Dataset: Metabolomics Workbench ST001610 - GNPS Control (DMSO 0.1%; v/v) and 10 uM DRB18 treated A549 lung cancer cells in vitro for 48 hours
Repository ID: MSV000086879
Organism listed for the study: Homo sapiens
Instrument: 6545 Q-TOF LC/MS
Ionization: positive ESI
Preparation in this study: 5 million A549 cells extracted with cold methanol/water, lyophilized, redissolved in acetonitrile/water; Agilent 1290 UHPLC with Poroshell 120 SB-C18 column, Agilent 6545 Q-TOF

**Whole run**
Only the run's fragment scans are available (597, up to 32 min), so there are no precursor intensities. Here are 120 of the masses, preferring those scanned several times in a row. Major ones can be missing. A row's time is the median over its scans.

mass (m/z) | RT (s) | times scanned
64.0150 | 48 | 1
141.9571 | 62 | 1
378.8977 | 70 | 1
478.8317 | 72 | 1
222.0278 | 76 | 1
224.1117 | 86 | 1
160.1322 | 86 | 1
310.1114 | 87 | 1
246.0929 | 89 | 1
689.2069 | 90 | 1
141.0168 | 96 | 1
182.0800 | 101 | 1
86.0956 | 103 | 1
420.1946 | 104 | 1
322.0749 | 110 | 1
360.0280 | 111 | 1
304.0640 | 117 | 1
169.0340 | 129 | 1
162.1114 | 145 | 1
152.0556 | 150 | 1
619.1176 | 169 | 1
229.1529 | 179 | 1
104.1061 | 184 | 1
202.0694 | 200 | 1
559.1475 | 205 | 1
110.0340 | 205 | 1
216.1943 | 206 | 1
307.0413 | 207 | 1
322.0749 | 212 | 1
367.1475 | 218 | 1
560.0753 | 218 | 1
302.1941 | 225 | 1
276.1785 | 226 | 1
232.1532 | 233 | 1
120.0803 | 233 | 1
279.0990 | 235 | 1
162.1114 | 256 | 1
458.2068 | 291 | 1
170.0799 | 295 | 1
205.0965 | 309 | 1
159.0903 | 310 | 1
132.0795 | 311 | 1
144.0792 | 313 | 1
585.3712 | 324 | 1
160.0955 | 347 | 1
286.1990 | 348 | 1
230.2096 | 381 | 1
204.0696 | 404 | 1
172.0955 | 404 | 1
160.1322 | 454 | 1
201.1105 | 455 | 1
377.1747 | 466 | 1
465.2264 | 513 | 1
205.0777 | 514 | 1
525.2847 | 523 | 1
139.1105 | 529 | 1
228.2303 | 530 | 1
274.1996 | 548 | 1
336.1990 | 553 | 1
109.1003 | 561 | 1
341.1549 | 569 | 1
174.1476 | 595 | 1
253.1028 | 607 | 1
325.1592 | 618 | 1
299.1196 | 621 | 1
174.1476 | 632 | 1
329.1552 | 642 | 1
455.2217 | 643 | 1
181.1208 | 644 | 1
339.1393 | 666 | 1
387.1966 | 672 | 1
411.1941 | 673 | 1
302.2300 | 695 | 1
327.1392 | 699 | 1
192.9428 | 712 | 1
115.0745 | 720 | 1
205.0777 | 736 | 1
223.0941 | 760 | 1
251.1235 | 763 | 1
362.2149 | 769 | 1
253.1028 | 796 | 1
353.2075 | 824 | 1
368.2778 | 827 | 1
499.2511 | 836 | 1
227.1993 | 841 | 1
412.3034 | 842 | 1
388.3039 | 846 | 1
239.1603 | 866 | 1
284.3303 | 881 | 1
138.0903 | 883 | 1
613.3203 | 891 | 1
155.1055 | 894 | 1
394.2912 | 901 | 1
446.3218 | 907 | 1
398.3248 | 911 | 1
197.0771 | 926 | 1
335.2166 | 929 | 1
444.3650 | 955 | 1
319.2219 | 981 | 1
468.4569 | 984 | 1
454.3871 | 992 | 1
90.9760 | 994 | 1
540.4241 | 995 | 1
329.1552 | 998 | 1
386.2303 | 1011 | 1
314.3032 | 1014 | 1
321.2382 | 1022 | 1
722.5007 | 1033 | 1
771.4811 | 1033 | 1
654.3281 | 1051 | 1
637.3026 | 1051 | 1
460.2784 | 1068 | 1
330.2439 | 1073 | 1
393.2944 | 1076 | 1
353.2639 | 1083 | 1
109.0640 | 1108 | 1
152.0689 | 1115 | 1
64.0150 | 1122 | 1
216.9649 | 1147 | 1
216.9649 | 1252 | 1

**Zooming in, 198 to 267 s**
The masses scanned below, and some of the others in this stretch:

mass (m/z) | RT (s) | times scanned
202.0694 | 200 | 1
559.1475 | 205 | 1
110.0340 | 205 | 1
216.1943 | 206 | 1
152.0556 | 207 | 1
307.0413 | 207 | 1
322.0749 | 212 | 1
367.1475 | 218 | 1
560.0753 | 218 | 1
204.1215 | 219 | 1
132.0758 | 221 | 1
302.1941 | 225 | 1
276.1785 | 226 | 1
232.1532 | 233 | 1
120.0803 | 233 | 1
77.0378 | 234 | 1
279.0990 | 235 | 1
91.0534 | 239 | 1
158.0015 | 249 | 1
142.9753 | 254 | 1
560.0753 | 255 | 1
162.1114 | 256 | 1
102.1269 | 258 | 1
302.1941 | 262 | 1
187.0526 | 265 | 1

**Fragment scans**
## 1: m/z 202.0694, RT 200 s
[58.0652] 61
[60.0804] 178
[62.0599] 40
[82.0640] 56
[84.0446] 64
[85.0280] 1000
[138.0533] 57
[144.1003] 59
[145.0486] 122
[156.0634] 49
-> Fragments: 145.0486 C6H9O4+, 85.0280 C4H5O2+. Best ion formula, uncertain: C8H12NO5+. Estimated probability 0.59.

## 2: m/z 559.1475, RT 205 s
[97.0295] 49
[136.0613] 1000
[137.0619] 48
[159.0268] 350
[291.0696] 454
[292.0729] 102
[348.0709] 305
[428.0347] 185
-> Ion formula C20H24N8NaO10+; adduct and structure open. Estimated probability 0.95.

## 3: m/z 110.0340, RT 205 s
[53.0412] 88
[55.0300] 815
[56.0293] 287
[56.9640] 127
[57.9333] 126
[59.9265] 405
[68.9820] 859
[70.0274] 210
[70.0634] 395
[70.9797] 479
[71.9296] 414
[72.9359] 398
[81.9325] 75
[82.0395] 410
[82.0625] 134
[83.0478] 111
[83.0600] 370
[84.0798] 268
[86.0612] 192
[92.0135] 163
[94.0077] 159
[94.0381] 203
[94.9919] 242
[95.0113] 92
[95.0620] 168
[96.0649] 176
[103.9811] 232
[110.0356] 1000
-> Precursor loses CO to 82.0395. Best ion formula, uncertain: C4H4N3O+. This spectrum alone may not be enough to confirm it. Some main peaks are unassigned, so the spectrum may be mixed.

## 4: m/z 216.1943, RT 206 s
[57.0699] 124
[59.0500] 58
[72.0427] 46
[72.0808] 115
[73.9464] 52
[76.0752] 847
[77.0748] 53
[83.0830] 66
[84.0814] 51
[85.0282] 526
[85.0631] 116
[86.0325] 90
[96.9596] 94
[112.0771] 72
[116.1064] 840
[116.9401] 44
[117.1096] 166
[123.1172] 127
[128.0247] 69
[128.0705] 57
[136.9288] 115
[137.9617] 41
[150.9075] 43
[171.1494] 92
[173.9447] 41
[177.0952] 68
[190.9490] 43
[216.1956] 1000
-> Ion C12H26NO2+, likely [M+H]+ of C12H25NO2; structure open. Estimated probability 0.83.

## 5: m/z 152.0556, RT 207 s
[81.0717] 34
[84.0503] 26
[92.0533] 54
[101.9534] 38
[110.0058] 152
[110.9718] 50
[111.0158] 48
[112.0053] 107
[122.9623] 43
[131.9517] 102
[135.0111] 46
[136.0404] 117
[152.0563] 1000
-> Best ion formula, uncertain: C5H6N5O+. This spectrum alone may not be enough to confirm it.

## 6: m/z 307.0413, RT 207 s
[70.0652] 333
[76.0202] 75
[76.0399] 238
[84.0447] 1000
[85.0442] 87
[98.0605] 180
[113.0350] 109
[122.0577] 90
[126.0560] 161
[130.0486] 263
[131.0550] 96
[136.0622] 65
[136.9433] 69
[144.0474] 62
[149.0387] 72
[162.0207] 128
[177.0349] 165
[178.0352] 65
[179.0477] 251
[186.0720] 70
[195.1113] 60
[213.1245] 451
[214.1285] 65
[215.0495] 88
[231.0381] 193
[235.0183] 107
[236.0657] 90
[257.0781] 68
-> Fragments with one fitting formula: 98.0605 C5H8NO+, 84.0447 C4H6NO+, 76.0399 C2H6NO2+, 70.0652 C4H8N+. Commonly read as 84.0447 (glutamate or glutamine fragment), 70.0652 (proline immonium), though other structures fit. No confident formula. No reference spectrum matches.

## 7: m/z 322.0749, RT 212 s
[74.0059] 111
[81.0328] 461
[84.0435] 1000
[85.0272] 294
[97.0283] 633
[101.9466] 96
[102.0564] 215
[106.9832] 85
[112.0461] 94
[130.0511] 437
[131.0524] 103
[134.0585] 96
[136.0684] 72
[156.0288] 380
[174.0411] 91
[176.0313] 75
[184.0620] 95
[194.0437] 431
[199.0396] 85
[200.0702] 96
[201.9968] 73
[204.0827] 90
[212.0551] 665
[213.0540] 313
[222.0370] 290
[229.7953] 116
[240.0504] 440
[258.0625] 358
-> Assigned ions: 212.0551 C9H10NO5+, 84.0435 C4H6NO+. Ion C11H16NO10+, likely [M+H]+ of C11H15NO10; structure open. Estimated probability 0.92. Class: Carboxylic acids and derivatives.
Structure candidates for C11H15NO10 [M+H]+, most likely first:
- O=C(O)CCC(NC(=O)CC(O)(CC(=O)O)C(=O)O)C(=O)O: 0.09
- O=C(O)CCC(NC(=O)C(O)(CC(=O)O)CC(=O)O)C(=O)O: 0.09
- NC(CCC(=O)O)C(=O)OC(CC(=O)O)(CC(=O)O)C(=O)O: 0.07
- not listed: 0.75

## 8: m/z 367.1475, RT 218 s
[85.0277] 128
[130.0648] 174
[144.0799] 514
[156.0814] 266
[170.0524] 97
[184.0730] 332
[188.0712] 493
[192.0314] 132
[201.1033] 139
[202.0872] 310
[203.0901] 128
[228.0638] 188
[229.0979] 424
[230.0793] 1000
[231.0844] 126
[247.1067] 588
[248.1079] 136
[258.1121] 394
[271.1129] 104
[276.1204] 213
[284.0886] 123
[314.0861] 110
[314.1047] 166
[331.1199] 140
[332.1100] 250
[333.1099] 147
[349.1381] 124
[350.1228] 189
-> Precursor loses NH3 to 350.1228, H2O to 349.1381, H2O + NH3 to 332.1100. Fragments with one fitting formula: 144.0799 C10H10N+, 130.0648 C9H8N+, 85.0277 C4H5O2+. Commonly read as 130.0648 (indole methylene), though other structures fit. No confident formula. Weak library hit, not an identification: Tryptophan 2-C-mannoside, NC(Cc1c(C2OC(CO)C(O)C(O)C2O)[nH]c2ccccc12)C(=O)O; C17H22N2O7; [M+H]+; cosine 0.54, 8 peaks.

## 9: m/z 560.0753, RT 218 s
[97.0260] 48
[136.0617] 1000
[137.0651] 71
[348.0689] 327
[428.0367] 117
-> Adenosine 5'-diphosphoribose, Nc1ncnc2c1ncn2C1OC(COP(=O)(O)OP(=O)(O)OCC(O)C(O)C(O)C=O)C(O)C1O or a close isomer (C15H23N5O14P2, [M+H]+). Estimated probability 0.99. Class: Purine nucleotides.
Structure candidates for C15H23N5O14P2 [M+H]+, most likely first:
- Adenosine 5'-diphosphoribose, Nc1ncnc2c1ncn2C1OC(COP(=O)(O)OP(=O)(O)OCC2OC(O)C(O)C2O)C(O)C1O: 0.13
- not listed: 0.87

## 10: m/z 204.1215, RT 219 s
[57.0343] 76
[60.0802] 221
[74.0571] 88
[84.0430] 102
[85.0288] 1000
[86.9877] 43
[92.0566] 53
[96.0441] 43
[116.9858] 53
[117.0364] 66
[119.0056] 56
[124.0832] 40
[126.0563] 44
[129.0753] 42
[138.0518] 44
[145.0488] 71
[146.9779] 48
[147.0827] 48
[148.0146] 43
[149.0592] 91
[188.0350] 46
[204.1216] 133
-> Ion formula C9H18NO4+; adduct and structure open. Estimated probability 1.00.

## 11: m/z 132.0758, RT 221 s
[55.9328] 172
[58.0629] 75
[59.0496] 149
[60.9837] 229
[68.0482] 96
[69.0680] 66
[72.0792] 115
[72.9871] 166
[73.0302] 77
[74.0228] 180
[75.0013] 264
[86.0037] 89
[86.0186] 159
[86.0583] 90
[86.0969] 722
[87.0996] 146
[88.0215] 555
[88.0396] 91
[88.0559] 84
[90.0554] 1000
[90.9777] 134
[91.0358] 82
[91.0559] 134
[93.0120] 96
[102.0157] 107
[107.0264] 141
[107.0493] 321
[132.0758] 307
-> Assigned ions: 90.0554 C3H8NO2+, 88.0396 C3H6NO2+, 74.0228 C2H4NO2+, 59.0496 C3H7O+. Ion C4H10N3O2+, likely [M+H]+ of C4H9N3O2; structure open. Some main peaks are unassigned, so the spectrum may be mixed.

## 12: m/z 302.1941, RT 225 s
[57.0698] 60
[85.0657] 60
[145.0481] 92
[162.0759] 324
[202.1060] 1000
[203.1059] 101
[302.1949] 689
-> [M+H]+ of C15H27NO5, probably CC1(C)CC(O)CC(C)(C)N1CCOC(=O)CCC(=O)O. Estimated probability 0.73.
Structure candidates for C15H27NO5 [M+H]+, most likely first:
- CC1(C)CC(O)CC(C)(C)N1CCOC(=O)CCC(=O)O: 0.73
- not listed: 0.27

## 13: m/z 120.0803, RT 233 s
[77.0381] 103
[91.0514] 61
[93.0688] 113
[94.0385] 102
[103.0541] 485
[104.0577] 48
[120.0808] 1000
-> Ion formula C8H10N+; adduct and structure open. Estimated probability 1.00.

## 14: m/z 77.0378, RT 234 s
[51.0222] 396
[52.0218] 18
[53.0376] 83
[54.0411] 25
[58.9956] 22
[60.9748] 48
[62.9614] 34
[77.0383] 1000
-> Ion formula C6H5+; adduct and structure open. May be an in-source fragment. Estimated probability 0.98.

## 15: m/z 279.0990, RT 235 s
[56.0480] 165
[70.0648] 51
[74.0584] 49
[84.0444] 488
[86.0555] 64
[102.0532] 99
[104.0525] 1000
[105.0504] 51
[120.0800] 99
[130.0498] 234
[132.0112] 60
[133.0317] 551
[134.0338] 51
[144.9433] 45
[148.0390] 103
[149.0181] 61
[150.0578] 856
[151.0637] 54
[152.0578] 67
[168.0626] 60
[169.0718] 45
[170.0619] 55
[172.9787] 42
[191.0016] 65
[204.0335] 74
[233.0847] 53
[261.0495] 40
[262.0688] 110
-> Fragment formulas: 170.0619 C8H12NOS+, 150.0578 C5H12NO2S+, 133.0317 C5H9O2S+, 130.0498 C5H8NO3+, 104.0525 C4H10NS+, 84.0444 C4H6NO+. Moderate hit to gamma-Glutamylmethionine, C(CC(O)=NC(CCSC)C(=O)O)C(N)C(=O)O; C10H18N2O5S as [M+H]+. The formula is firmer than the structure. Compound class: Organic acids and derivatives / Carboxylic acids and derivatives.

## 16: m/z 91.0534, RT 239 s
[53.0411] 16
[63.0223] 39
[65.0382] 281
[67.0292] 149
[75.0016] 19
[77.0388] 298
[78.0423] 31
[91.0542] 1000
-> Ion formula C7H7+; adduct and structure open. Estimated probability 0.95.

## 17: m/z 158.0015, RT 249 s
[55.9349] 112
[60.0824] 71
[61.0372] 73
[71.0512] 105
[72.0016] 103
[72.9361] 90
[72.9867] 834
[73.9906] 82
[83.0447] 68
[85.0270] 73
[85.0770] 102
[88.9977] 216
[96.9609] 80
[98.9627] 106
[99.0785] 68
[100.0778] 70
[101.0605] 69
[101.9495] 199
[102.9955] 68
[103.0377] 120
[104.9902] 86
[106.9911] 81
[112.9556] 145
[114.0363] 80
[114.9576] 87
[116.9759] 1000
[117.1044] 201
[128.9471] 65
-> Precursor loses C3H2O3 to 72.0016. No confident formula. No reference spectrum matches.

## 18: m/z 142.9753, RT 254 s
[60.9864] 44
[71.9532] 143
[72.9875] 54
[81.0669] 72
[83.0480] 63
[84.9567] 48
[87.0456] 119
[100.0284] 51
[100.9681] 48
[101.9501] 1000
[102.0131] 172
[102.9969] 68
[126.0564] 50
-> Reads as inorganic or metal-containing ion. Estimated probability 0.80.

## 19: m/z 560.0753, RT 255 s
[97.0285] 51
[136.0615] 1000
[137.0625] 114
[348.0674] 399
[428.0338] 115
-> Fragments: 136.0615 C5H6N5+, 97.0285 C5H5O2+. Adenosine 5'-diphosphoribose, Nc1ncnc2c1ncn2C1OC(COP(=O)(O)OP(=O)(O)OCC(O)C(O)C(O)C=O)C(O)C1O or a close isomer (C15H23N5O14P2, [M+H]+). Estimated probability 0.97. Class: Purine nucleotides.
Structure candidates for C15H23N5O14P2 [M+H]+, most likely first:
- Adenosine 5'-diphosphoribose, Nc1ncnc2c1ncn2C1OC(COP(=O)(O)OP(=O)(O)OCC2OC(O)C(O)C2O)C(O)C1O: 0.13
- not listed: 0.87

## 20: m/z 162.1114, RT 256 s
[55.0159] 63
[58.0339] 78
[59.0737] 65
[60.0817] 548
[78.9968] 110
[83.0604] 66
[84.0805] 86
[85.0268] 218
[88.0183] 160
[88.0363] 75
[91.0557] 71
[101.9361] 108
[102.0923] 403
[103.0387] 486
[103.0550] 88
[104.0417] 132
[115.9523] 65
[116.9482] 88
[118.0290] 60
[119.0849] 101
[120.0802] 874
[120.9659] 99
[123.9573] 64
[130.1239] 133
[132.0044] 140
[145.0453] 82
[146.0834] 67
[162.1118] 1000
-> Precursor loses C3H9N to 103.0387. Ion formula C7H16NO3+; adduct and structure open.

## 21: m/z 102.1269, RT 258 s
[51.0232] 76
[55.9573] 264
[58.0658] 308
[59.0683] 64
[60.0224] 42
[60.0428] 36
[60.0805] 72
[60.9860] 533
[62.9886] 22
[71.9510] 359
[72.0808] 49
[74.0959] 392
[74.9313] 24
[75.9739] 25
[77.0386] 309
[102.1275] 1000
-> Precursor loses C2H4 to 74.0959, C3H6 to 60.0805. Fragment formulas: 74.0959 C4H12N+, 72.0808 C4H10N+, 60.0805 C3H10N+, 58.0658 C3H8N+. Ion C6H16N+, likely [M+H]+ of C6H15N; structure open.

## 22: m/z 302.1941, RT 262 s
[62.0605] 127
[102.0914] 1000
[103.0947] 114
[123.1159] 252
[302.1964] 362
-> [M+H]+ of C15H27NO5; best candidate, uncertain: CC1(C)CC(OC(=O)CCC(=O)O)CC(C)(C)N1CCO. Estimated probability 0.64.
Structure candidates for C15H27NO5 [M+H]+, most likely first:
- CC1(C)CC(OC(=O)CCC(=O)O)CC(C)(C)N1CCO: 0.64
- CC1(C)CC(O)CC(C)(C)N1CCOC(=O)CCC(=O)O: 0.05
- CCON1C(C)(C)CC(OC(=O)CCC(=O)O)CC1(C)C: 0.04
- CC(O)N1C(C)(C)CC(OC(=O)CCC(=O)O)CC1(C)C: 0.03
- not listed: 0.24

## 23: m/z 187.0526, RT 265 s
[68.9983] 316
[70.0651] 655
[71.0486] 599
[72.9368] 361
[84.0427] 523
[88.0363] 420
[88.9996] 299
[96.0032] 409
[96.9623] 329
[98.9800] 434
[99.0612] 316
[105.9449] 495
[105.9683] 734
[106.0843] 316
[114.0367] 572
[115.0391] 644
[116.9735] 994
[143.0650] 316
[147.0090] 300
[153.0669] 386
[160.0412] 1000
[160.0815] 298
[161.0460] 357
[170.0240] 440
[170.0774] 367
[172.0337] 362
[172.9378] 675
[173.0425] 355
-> Precursor loses HCN to 160.0412. Assigned ions: 160.0412 C6H10NO2S+, 114.0367 C5H8NS+, 71.0486 C4H7O+, 70.0651 C4H8N+. Best ion formula, uncertain: C7H11N2O2S+. Some main peaks are unassigned, so the spectrum may be mixed.

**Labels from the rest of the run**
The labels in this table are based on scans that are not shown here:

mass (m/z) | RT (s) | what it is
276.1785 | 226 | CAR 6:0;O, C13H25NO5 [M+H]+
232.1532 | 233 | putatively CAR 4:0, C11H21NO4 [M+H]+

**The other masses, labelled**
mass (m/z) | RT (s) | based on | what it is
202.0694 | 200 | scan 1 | tentatively C8H12NO5+
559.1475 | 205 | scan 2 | C20H24N8NaO10+
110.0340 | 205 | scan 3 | tentatively C4H4N3O+ (the spectrum may be mixed)
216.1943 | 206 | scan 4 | probably C12H25NO2 [M+H]+
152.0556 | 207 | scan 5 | tentatively C5H6N5O+
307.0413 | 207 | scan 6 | unknown
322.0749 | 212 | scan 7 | probably C11H15NO10 [M+H]+
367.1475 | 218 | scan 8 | unknown
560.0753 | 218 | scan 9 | Adenosine 5'-diphosphoribose or an isomer, C15H23N5O14P2 [M+H]+
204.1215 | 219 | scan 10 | C9H18NO4+
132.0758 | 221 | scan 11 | probably C4H9N3O2 [M+H]+ (the spectrum may be mixed)
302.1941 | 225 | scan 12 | likely CC1(C)CC(O)CC(C)(C)N1CCOC(=O)CCC(=O)O, C15H27NO5 [M+H]+, usually a lab contaminant
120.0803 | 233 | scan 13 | C8H10N+
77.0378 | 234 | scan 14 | probably C6H5+
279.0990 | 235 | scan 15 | tentatively gamma-Glutamylmethionine or an isomer, C10H18N2O5S [M+H]+
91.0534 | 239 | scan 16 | C7H7+
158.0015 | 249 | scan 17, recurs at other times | unknown (perhaps background, or a peak's tail)
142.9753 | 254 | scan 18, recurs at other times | probably an inorganic or metal-containing ion (perhaps background, or a peak's tail)
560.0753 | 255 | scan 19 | Adenosine 5'-diphosphoribose or an isomer, C15H23N5O14P2 [M+H]+
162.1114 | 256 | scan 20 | probably C7H16NO3+
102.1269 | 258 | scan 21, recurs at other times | probably C6H15N [M+H]+ (perhaps background, or a peak's tail)
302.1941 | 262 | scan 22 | tentatively CC1(C)CC(OC(=O)CCC(=O)O)CC(C)(C)N1CCO, C15H27NO5 [M+H]+, usually a lab contaminant
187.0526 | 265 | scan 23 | tentatively C7H11N2O2S+ (the spectrum may be mixed)